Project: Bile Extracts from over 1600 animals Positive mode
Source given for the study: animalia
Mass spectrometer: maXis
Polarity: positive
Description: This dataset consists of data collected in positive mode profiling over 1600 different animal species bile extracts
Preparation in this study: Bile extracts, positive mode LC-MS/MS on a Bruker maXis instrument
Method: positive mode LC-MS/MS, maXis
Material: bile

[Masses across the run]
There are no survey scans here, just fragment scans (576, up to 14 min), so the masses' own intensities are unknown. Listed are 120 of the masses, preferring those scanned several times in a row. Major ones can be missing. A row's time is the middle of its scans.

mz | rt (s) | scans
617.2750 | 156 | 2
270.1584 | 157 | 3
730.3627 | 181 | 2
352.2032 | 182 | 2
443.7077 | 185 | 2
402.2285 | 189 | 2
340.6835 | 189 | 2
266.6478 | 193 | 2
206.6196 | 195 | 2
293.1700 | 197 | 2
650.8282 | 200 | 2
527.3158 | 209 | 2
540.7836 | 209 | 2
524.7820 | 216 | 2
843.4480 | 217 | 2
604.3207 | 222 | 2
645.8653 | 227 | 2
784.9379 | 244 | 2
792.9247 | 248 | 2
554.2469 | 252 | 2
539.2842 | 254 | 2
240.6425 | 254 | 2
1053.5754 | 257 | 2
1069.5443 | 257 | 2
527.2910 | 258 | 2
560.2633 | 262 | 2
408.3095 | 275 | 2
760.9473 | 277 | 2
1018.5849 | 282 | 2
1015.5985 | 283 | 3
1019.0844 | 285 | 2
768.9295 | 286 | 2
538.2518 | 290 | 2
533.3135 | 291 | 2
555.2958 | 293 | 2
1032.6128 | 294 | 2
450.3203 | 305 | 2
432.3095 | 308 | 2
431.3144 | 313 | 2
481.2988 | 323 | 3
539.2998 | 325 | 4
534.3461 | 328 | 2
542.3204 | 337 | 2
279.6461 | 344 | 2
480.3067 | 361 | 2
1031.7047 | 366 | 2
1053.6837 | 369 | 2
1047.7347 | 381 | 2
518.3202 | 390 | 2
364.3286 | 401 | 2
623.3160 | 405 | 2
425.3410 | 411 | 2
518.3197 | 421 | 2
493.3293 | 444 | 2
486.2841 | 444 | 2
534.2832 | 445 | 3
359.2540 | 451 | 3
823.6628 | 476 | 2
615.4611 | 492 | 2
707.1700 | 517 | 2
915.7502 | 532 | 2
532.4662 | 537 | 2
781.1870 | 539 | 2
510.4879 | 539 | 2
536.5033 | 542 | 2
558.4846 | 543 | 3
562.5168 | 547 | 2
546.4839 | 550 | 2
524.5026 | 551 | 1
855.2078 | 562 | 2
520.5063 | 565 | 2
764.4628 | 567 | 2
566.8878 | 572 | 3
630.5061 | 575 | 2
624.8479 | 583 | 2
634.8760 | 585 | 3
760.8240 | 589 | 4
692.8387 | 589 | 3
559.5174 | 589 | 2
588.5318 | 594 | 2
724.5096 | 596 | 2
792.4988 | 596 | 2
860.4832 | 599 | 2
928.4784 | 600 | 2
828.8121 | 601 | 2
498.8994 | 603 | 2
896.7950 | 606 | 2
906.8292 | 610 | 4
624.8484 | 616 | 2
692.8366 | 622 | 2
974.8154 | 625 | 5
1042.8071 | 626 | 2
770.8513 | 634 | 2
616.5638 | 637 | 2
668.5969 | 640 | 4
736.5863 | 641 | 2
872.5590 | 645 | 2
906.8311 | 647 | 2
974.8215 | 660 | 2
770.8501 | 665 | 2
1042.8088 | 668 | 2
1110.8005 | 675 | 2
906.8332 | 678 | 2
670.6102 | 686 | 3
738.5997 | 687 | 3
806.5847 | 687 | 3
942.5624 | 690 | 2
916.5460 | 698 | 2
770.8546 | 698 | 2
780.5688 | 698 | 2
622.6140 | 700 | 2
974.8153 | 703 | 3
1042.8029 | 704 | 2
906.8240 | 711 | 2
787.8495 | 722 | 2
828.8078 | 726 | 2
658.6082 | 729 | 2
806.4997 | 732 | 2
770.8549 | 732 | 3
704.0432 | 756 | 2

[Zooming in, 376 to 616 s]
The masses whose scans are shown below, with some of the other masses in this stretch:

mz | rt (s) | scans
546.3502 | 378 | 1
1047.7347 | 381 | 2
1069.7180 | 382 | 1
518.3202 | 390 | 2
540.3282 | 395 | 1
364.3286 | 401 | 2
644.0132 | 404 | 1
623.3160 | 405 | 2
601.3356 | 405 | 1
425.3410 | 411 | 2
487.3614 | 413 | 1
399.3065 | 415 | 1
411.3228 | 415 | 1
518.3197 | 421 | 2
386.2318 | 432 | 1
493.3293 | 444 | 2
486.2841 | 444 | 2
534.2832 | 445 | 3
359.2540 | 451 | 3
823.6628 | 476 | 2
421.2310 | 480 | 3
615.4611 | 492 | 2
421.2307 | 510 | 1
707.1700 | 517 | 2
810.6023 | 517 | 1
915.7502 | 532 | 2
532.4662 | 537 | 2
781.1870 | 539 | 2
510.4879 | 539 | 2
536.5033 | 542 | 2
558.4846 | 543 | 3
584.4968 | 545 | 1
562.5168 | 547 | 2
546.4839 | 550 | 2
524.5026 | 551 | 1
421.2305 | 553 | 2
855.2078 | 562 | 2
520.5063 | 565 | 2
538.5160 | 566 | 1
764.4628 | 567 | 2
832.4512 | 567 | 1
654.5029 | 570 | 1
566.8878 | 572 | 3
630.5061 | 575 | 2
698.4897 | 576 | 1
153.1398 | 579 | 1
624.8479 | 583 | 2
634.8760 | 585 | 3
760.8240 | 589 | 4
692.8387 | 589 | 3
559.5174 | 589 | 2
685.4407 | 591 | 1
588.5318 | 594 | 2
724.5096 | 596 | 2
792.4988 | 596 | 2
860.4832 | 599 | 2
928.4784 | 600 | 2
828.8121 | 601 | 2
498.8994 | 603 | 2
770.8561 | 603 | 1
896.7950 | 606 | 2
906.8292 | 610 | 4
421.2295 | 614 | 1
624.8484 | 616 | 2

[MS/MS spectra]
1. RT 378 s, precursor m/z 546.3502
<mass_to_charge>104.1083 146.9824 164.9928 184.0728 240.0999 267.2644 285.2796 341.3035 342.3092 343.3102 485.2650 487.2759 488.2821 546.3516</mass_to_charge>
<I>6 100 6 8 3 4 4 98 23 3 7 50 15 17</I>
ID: Likely the lipid LPC 18:0 (C26H54NO7P, [M+Na]+).
Annotated peaks:
- 104.1083 C5H14NO+
- 285.2796 C18H37O2+
- 341.3035 C21H41O3+
- 487.2759 C23H45NaO7P+ loss of C3H9N
- 546.3516 C26H54NNaO7P+ precursor

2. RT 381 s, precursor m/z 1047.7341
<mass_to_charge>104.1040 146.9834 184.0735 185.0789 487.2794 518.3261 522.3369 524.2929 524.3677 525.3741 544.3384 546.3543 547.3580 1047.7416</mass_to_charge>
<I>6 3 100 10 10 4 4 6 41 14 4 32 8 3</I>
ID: Comes out with scan 1, and together they fit one molecule, C26H54NO7P, as [M+Na]+ there and [2M+H]+ here. So this ion is probably C52H109N2O14P2+.

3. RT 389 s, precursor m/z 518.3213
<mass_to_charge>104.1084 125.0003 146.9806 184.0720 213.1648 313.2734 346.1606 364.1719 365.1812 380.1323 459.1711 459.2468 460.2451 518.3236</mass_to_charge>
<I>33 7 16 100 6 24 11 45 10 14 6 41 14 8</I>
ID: Tentatively the lipid LPC 18:3 (C26H48NO7P, [M+H]+).
Annotated peaks:
- 104.1084 C5H14NO+
- 125.0003 C2H6O4P+
- 184.0720 C5H15NO4P+
- 213.1648 C16H21+
- 313.2734 C19H37O3+
- 459.2468 C23H40O7P+ loss of C3H9N
- 460.2451 C22H39NO7P+ loss of C4H10
- 518.3236 C26H49NO7P+ precursor

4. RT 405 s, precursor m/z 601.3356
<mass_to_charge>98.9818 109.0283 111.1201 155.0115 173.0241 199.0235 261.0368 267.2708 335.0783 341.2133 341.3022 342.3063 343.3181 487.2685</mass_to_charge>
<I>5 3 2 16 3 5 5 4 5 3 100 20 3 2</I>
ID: Likely the lipid LPI 18:0 (C27H53O12P, [M+H]+).
Annotated peaks:
- 199.0235 C8H7O6+
- 341.3022 C21H41O3+

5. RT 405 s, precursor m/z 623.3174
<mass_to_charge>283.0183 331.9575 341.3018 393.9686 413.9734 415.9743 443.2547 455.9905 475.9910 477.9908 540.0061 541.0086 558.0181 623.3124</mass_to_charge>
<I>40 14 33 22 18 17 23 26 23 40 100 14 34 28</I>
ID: Appears at about the same time as scan 4, and together they fit one molecule, C27H53O12P, as [M+H]+ there and [M+Na]+ here. That would make the ion C27H53NaO12P+.

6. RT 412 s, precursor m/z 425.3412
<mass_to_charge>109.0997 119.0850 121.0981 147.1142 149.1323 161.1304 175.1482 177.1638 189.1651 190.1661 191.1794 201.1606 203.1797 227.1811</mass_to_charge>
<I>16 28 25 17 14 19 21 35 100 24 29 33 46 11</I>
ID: Composition C29H45O2+; not identified further. Likely class: Prenol lipids.
Annotated peaks:
- 109.0997 C8H13+
- 119.0850 C9H11+
- 149.1323 C11H17+
- 175.1482 C13H19+
- 177.1638 C13H21+
- 189.1651 C14H21+
- 191.1794 C14H23+
- 203.1797 C15H23+
- 227.1811 C17H23+

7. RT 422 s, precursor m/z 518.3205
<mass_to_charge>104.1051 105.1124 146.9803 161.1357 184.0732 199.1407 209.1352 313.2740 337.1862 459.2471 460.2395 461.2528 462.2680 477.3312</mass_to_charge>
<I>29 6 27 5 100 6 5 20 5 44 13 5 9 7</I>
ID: Composition C24H50NNaO7P+; not identified further. Likely class: Glycerophospholipids.
Annotated peaks:
- 104.1051 C5H14NO+
- 146.9803 C2H5NaO4P+
- 313.2740 C19H37O3+
- 459.2471 C21H41NaO7P+ loss of C3H9N
- 460.2395 C20H40NNaO7P+ loss of C4H10

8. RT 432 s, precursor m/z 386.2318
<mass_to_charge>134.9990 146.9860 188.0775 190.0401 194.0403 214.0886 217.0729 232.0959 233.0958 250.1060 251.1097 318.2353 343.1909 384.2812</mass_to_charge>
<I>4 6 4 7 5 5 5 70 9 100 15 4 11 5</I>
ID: Best ion formula, uncertain: C23H32NO4+.
Annotated peaks:
- 214.0886 C13H12NO2+
- 232.0959 C13H14NO3+
- 250.1060 C13H16NO4+
- 343.1909 C21H27O4+ loss of C2H5N

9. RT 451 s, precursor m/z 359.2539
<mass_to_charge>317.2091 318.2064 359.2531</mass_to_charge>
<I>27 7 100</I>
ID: Ion C21H36NaO3+, likely [M+Na]+ of C21H36O3; structure open. This scan alone may not settle the call.
Annotated peaks:
- 317.2091 C18H30NaO3+ loss of C3H6
- 359.2531 C21H36NaO3+ precursor

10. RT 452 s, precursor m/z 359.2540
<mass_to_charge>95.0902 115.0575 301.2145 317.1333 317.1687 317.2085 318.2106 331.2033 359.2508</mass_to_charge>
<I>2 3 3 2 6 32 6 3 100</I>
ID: Tentative formulas, best first: C23H35O3+ 0.09. Precursor loses C3H6 to 317.2085.

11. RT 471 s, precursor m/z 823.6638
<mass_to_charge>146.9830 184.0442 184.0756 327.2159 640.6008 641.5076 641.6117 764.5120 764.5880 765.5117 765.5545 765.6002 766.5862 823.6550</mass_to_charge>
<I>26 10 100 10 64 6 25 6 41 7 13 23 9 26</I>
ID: Best ion formula, uncertain: C46H93N2NaO6P+.
Annotated peaks:
- 184.0756 C12H10NO+
- 641.5076 C36H70N2O5P+
- 764.5880 C43H84NNaO6P+ loss of C3H9N

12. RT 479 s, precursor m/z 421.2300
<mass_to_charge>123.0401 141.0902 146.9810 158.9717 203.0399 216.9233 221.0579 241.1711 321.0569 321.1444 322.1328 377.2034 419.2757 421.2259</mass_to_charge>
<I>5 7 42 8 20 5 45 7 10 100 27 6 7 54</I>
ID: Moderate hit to Tri(butoxyethyl)phosphate, CCCCOCCOP(=O)(OCCOCCCC)OCCOCCCC; C18H39O7P as [M+Na]+. The formula is firmer than the structure.
Annotated peaks:
- 146.9810 C2H5NaO4P+
- 321.1444 C12H27NaO6P+

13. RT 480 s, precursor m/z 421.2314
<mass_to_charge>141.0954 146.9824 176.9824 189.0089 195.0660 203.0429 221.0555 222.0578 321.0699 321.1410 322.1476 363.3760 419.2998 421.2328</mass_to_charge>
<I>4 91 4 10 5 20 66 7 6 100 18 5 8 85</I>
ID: Ion C18H39NaO7P+, likely [M+Na]+ of C18H39O7P; structure open. Likely class: Organic phosphoric acids and derivatives.
Annotated peaks:
- 203.0429 C6H13NaO4P+
- 321.1410 C12H27NaO6P+
- 421.2328 C18H39NaO7P+ precursor
Structure candidates for C18H39O7P [M+Na]+, most likely first:
- Tri(butoxyethyl)phosphate, CCCCOCCOP(=O)(OCCOCCCC)OCCOCCCC 17%
- other 83%

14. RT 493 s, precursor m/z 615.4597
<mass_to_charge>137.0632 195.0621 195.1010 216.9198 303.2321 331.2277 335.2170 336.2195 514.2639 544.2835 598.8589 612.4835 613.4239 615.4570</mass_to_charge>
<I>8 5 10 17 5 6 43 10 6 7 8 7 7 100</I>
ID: Best ion formula, uncertain: C36H64NaO6+. This scan alone may not settle the call.

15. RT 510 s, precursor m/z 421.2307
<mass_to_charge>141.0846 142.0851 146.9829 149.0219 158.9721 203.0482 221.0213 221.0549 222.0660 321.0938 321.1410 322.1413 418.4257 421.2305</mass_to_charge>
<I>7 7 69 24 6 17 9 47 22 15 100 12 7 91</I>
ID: Level 3: C18H39O7P | [M+Na]+ | Tri(butoxyethyl)phosphate or isomer | CCCCOCCOP(=O)(OCCOCCCC)OCCOCCCC.
Annotated peaks:
- 321.1410 C12H27NaO6P+
- 421.2305 C18H39NaO7P+ precursor

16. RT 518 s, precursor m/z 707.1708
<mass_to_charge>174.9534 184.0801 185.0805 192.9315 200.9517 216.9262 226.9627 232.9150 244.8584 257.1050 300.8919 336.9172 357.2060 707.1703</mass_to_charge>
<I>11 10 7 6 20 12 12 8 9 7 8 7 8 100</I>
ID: Likely siloxane background ion. This scan alone may not settle the call.

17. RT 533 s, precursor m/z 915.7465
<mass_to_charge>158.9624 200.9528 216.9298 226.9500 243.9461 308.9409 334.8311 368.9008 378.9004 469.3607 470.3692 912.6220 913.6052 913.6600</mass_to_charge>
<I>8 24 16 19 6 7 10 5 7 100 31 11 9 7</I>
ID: Best ion formula, uncertain: C58H100NaO6+. This scan alone may not settle the call.
Annotated peaks:
- 469.3607 C29H50NaO3+

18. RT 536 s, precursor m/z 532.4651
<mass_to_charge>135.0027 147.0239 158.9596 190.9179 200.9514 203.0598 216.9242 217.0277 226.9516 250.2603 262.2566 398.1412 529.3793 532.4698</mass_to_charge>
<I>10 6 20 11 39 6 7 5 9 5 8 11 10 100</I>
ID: Best ion formula, uncertain: C34H62NO3+. This scan alone may not settle the call. Much of the strong signal is not assigned to this ion.

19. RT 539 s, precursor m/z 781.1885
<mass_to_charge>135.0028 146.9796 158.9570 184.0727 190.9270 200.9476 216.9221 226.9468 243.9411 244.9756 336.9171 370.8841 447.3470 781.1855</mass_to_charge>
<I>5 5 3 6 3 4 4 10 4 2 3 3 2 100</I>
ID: Likely siloxane background ion. This scan alone may not settle the call.

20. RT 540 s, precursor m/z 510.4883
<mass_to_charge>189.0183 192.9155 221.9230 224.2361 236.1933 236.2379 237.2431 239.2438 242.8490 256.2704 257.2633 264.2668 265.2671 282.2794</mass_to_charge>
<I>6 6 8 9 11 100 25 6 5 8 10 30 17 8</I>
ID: Tentatively the lipid Cer 32:1;O2 (C32H63NO3, [M+H]+).
Annotated peaks:
- 224.2361 C15H30N+
- 236.2379 C16H30N+
- 264.2668 C18H34N+
- 282.2794 C18H36NO+

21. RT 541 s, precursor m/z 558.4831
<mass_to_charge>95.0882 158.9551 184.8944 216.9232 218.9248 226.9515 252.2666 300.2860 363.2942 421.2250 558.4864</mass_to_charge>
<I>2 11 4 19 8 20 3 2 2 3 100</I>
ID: Best ion formula, uncertain: C36H64NO3+. This scan alone may not settle the call.

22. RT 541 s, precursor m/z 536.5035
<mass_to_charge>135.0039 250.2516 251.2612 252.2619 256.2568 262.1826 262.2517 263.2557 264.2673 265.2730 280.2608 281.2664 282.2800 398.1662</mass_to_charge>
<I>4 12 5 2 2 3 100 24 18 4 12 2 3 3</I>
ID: Tentatively the lipid Cer 34:2;O2 (C34H65NO3, [M+H]+).
Annotated peaks:
- 250.2516 C17H32N+
- 262.2517 C18H32N+
- 264.2673 C18H34N+
- 280.2608 C18H34NO+

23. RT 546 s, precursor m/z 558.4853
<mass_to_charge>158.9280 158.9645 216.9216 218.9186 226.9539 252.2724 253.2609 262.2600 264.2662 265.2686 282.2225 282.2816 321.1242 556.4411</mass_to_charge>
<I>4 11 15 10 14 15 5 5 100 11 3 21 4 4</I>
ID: Appears at about the same time as scan 22, and the two masses fit one molecule, C34H65NO3, as [M+H]+ there and [M+Na]+ here. From this scan alone: Likely the lipid Cer 36:5;O2 (C36H63NO3, [M+H]+). This scan alone may not settle the call.
Annotated peaks:
- 264.2662 C18H34N+
- 282.2816 C18H36NO+

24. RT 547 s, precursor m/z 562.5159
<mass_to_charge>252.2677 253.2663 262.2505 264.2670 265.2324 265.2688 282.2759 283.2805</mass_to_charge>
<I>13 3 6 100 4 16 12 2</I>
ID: Lipid: Cer 18:1;O2/18:2 (C36H67NO3, [M+H]+).
Annotated peaks:
- 252.2677 C17H34N+
- 262.2505 C18H32N+
- 264.2670 C18H34N+
- 282.2759 C18H36NO+

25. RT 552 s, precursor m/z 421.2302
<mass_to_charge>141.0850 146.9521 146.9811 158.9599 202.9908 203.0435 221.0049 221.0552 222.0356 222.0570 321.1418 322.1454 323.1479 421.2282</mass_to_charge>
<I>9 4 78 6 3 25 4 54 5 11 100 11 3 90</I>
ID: Ion C18H39NaO7P+, likely [M+Na]+ of C18H39O7P; structure open. Likely class: Organic phosphoric acids and derivatives.
Annotated peaks:
- 146.9811 C2H5NaO4P+
- 203.0435 C6H13NaO4P+
- 321.1418 C12H27NaO6P+
- 421.2282 C18H39NaO7P+ precursor
Structure candidates for C18H39O7P [M+Na]+, most likely first:
- Tri(butoxyethyl)phosphate, CCCCOCCOP(=O)(OCCOCCCC)OCCOCCCC 17%
- other 83%

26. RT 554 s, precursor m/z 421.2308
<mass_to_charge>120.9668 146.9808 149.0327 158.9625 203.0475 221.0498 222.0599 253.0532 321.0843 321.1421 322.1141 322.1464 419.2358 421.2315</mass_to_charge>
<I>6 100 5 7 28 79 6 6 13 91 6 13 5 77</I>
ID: Ion C18H39NaO7P+, likely [M+Na]+ of C18H39O7P; structure open. Likely class: Organic phosphoric acids and derivatives.
Annotated peaks:
- 120.9668 C2H2O4P+
- 146.9808 C2H5NaO4P+
- 149.0327 C3H11NaO3P+
- 321.1421 C12H27NaO6P+
- 421.2315 C18H39NaO7P+ precursor
Structure candidates for C18H39O7P [M+Na]+, most likely first:
- Tri(butoxyethyl)phosphate, CCCCOCCOP(=O)(OCCOCCCC)OCCOCCCC 17%
- other 83%

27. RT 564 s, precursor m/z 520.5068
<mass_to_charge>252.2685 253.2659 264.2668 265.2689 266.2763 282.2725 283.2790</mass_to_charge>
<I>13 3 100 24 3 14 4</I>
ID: Level 3: Cer 18:1;O2/16:0 | C34H67NO3 | [M+H-H2O]+. Double-bond positions are not determined.
Annotated peaks:
- 252.2685 C17H34N+
- 264.2668 C18H34N+

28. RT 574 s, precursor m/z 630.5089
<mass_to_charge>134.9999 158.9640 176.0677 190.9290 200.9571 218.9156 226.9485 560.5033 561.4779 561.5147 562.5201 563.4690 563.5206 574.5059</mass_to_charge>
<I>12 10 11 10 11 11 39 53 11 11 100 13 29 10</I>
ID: Likely inorganic or metal-containing ion. This scan alone may not settle the call.

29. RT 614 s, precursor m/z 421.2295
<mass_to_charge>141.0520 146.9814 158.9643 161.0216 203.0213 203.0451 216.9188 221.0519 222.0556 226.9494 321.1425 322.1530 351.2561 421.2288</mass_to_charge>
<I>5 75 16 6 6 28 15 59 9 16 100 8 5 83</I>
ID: Ion C18H39NaO7P+, likely [M+Na]+ of C18H39O7P; structure open. Likely class: Organic phosphoric acids and derivatives.
Annotated peaks:
- 141.0520 C5H10NaO3+
- 146.9814 C2H5NaO4P+
- 321.1425 C12H27NaO6P+
- 421.2288 C18H39NaO7P+ precursor
Structure candidates for C18H39O7P [M+Na]+, most likely first:
- Tri(butoxyethyl)phosphate, CCCCOCCOP(=O)(OCCOCCCC)OCCOCCCC 17%
- other 83%

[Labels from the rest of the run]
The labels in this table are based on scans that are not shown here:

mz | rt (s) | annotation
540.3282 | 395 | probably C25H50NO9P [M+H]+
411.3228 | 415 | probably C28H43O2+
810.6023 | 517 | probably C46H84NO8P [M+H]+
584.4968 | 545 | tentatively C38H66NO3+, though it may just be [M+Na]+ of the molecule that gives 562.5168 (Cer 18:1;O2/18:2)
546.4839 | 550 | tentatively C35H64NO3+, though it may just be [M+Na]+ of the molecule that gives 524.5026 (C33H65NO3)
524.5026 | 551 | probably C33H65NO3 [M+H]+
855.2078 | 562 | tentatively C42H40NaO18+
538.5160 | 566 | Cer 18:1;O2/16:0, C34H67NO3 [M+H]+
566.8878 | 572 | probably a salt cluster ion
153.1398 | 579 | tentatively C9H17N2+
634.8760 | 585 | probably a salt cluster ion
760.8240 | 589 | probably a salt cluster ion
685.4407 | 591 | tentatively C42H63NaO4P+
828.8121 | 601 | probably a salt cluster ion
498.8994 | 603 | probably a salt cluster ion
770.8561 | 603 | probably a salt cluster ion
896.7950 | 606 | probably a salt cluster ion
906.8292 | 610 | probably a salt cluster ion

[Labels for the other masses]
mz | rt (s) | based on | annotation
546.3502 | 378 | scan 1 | likely LPC 18:0, C26H54NO7P [M+Na]+
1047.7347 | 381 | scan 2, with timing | probably [2M+H]+ of the molecule that gives 546.3502 (likely LPC 18:0)
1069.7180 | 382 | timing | probably [2M+Na]+ of the molecule that gives 546.3502 (likely LPC 18:0)
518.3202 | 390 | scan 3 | tentatively LPC 18:3, C26H48NO7P [M+H]+
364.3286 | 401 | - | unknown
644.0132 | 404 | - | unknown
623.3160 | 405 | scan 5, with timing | probably [M+Na]+ of the molecule that gives 601.3356 (likely LPI 18:0)
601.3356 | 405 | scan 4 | likely LPI 18:0, C27H53O12P [M+H]+
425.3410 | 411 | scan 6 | C29H45O2+
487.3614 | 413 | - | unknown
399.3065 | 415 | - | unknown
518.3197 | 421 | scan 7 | C24H50NNaO7P+
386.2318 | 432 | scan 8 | tentatively C23H32NO4+
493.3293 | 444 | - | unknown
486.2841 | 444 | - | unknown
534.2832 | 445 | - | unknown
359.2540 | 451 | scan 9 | probably C21H36O3 [M+Na]+
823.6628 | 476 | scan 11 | tentatively C46H93N2NaO6P+
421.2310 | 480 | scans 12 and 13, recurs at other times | tentatively Tri(butoxyethyl)phosphate or an isomer, C18H39O7P [M+Na]+, usually a lab contaminant (perhaps background, or a peak's tail)
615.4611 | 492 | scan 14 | tentatively C36H64NaO6+
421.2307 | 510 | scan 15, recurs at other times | tentatively Tri(butoxyethyl)phosphate or an isomer, C18H39O7P [M+Na]+, usually a lab contaminant (perhaps background, or a peak's tail)
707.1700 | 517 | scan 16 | probably a siloxane background ion
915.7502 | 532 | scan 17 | tentatively C58H100NaO6+
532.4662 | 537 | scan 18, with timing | tentatively C34H62NO3+ (the spectrum may be mixed), though it may just be [M+Na]+ of the molecule that gives 510.4879 (tentatively Cer 32:1;O2)
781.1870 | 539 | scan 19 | probably a siloxane background ion
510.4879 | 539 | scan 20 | tentatively Cer 32:1;O2, C32H63NO3 [M+H]+
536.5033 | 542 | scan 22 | tentatively Cer 34:2;O2, C34H65NO3 [M+H]+
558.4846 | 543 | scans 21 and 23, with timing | likely Cer 36:5;O2, C36H63NO3 [M+H]+, though it may just be [M+Na]+ of the molecule that gives 536.5033 (tentatively Cer 34:2;O2)
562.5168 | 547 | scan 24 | Cer 18:1;O2/18:2, C36H67NO3 [M+H]+
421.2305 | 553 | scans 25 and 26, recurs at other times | probably C18H39O7P [M+Na]+ (perhaps background, or a peak's tail)
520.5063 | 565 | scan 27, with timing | probably [M+H-H2O]+ of the molecule that gives 538.5160 (Cer 18:1;O2/16:0)
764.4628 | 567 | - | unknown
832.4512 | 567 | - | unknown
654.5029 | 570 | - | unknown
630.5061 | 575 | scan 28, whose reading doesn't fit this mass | unknown
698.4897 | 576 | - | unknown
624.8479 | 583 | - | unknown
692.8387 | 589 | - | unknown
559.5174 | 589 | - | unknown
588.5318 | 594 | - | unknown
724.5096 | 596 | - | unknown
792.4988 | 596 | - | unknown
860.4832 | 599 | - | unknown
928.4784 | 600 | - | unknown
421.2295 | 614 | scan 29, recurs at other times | probably C18H39O7P [M+Na]+ (perhaps background, or a peak's tail)
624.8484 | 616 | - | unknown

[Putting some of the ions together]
- At 378 s, 3 masses probably come from one molecule, likely LPC 18:0 (C26H54NO7P): 546.3502 [M+Na]+, 1047.7347 [2M+H]+ and 1069.7180 [2M+Na]+.
- At 405 s, 2 masses probably come from one molecule, likely LPI 18:0 (C27H53O12P): 601.3356 [M+H]+ and 623.3160 [M+Na]+.
- At 566 s, 2 masses probably come from one molecule, Cer 18:1;O2/16:0 (C34H67NO3): 538.5160 [M+H]+ and 520.5063 [M+H-H2O]+.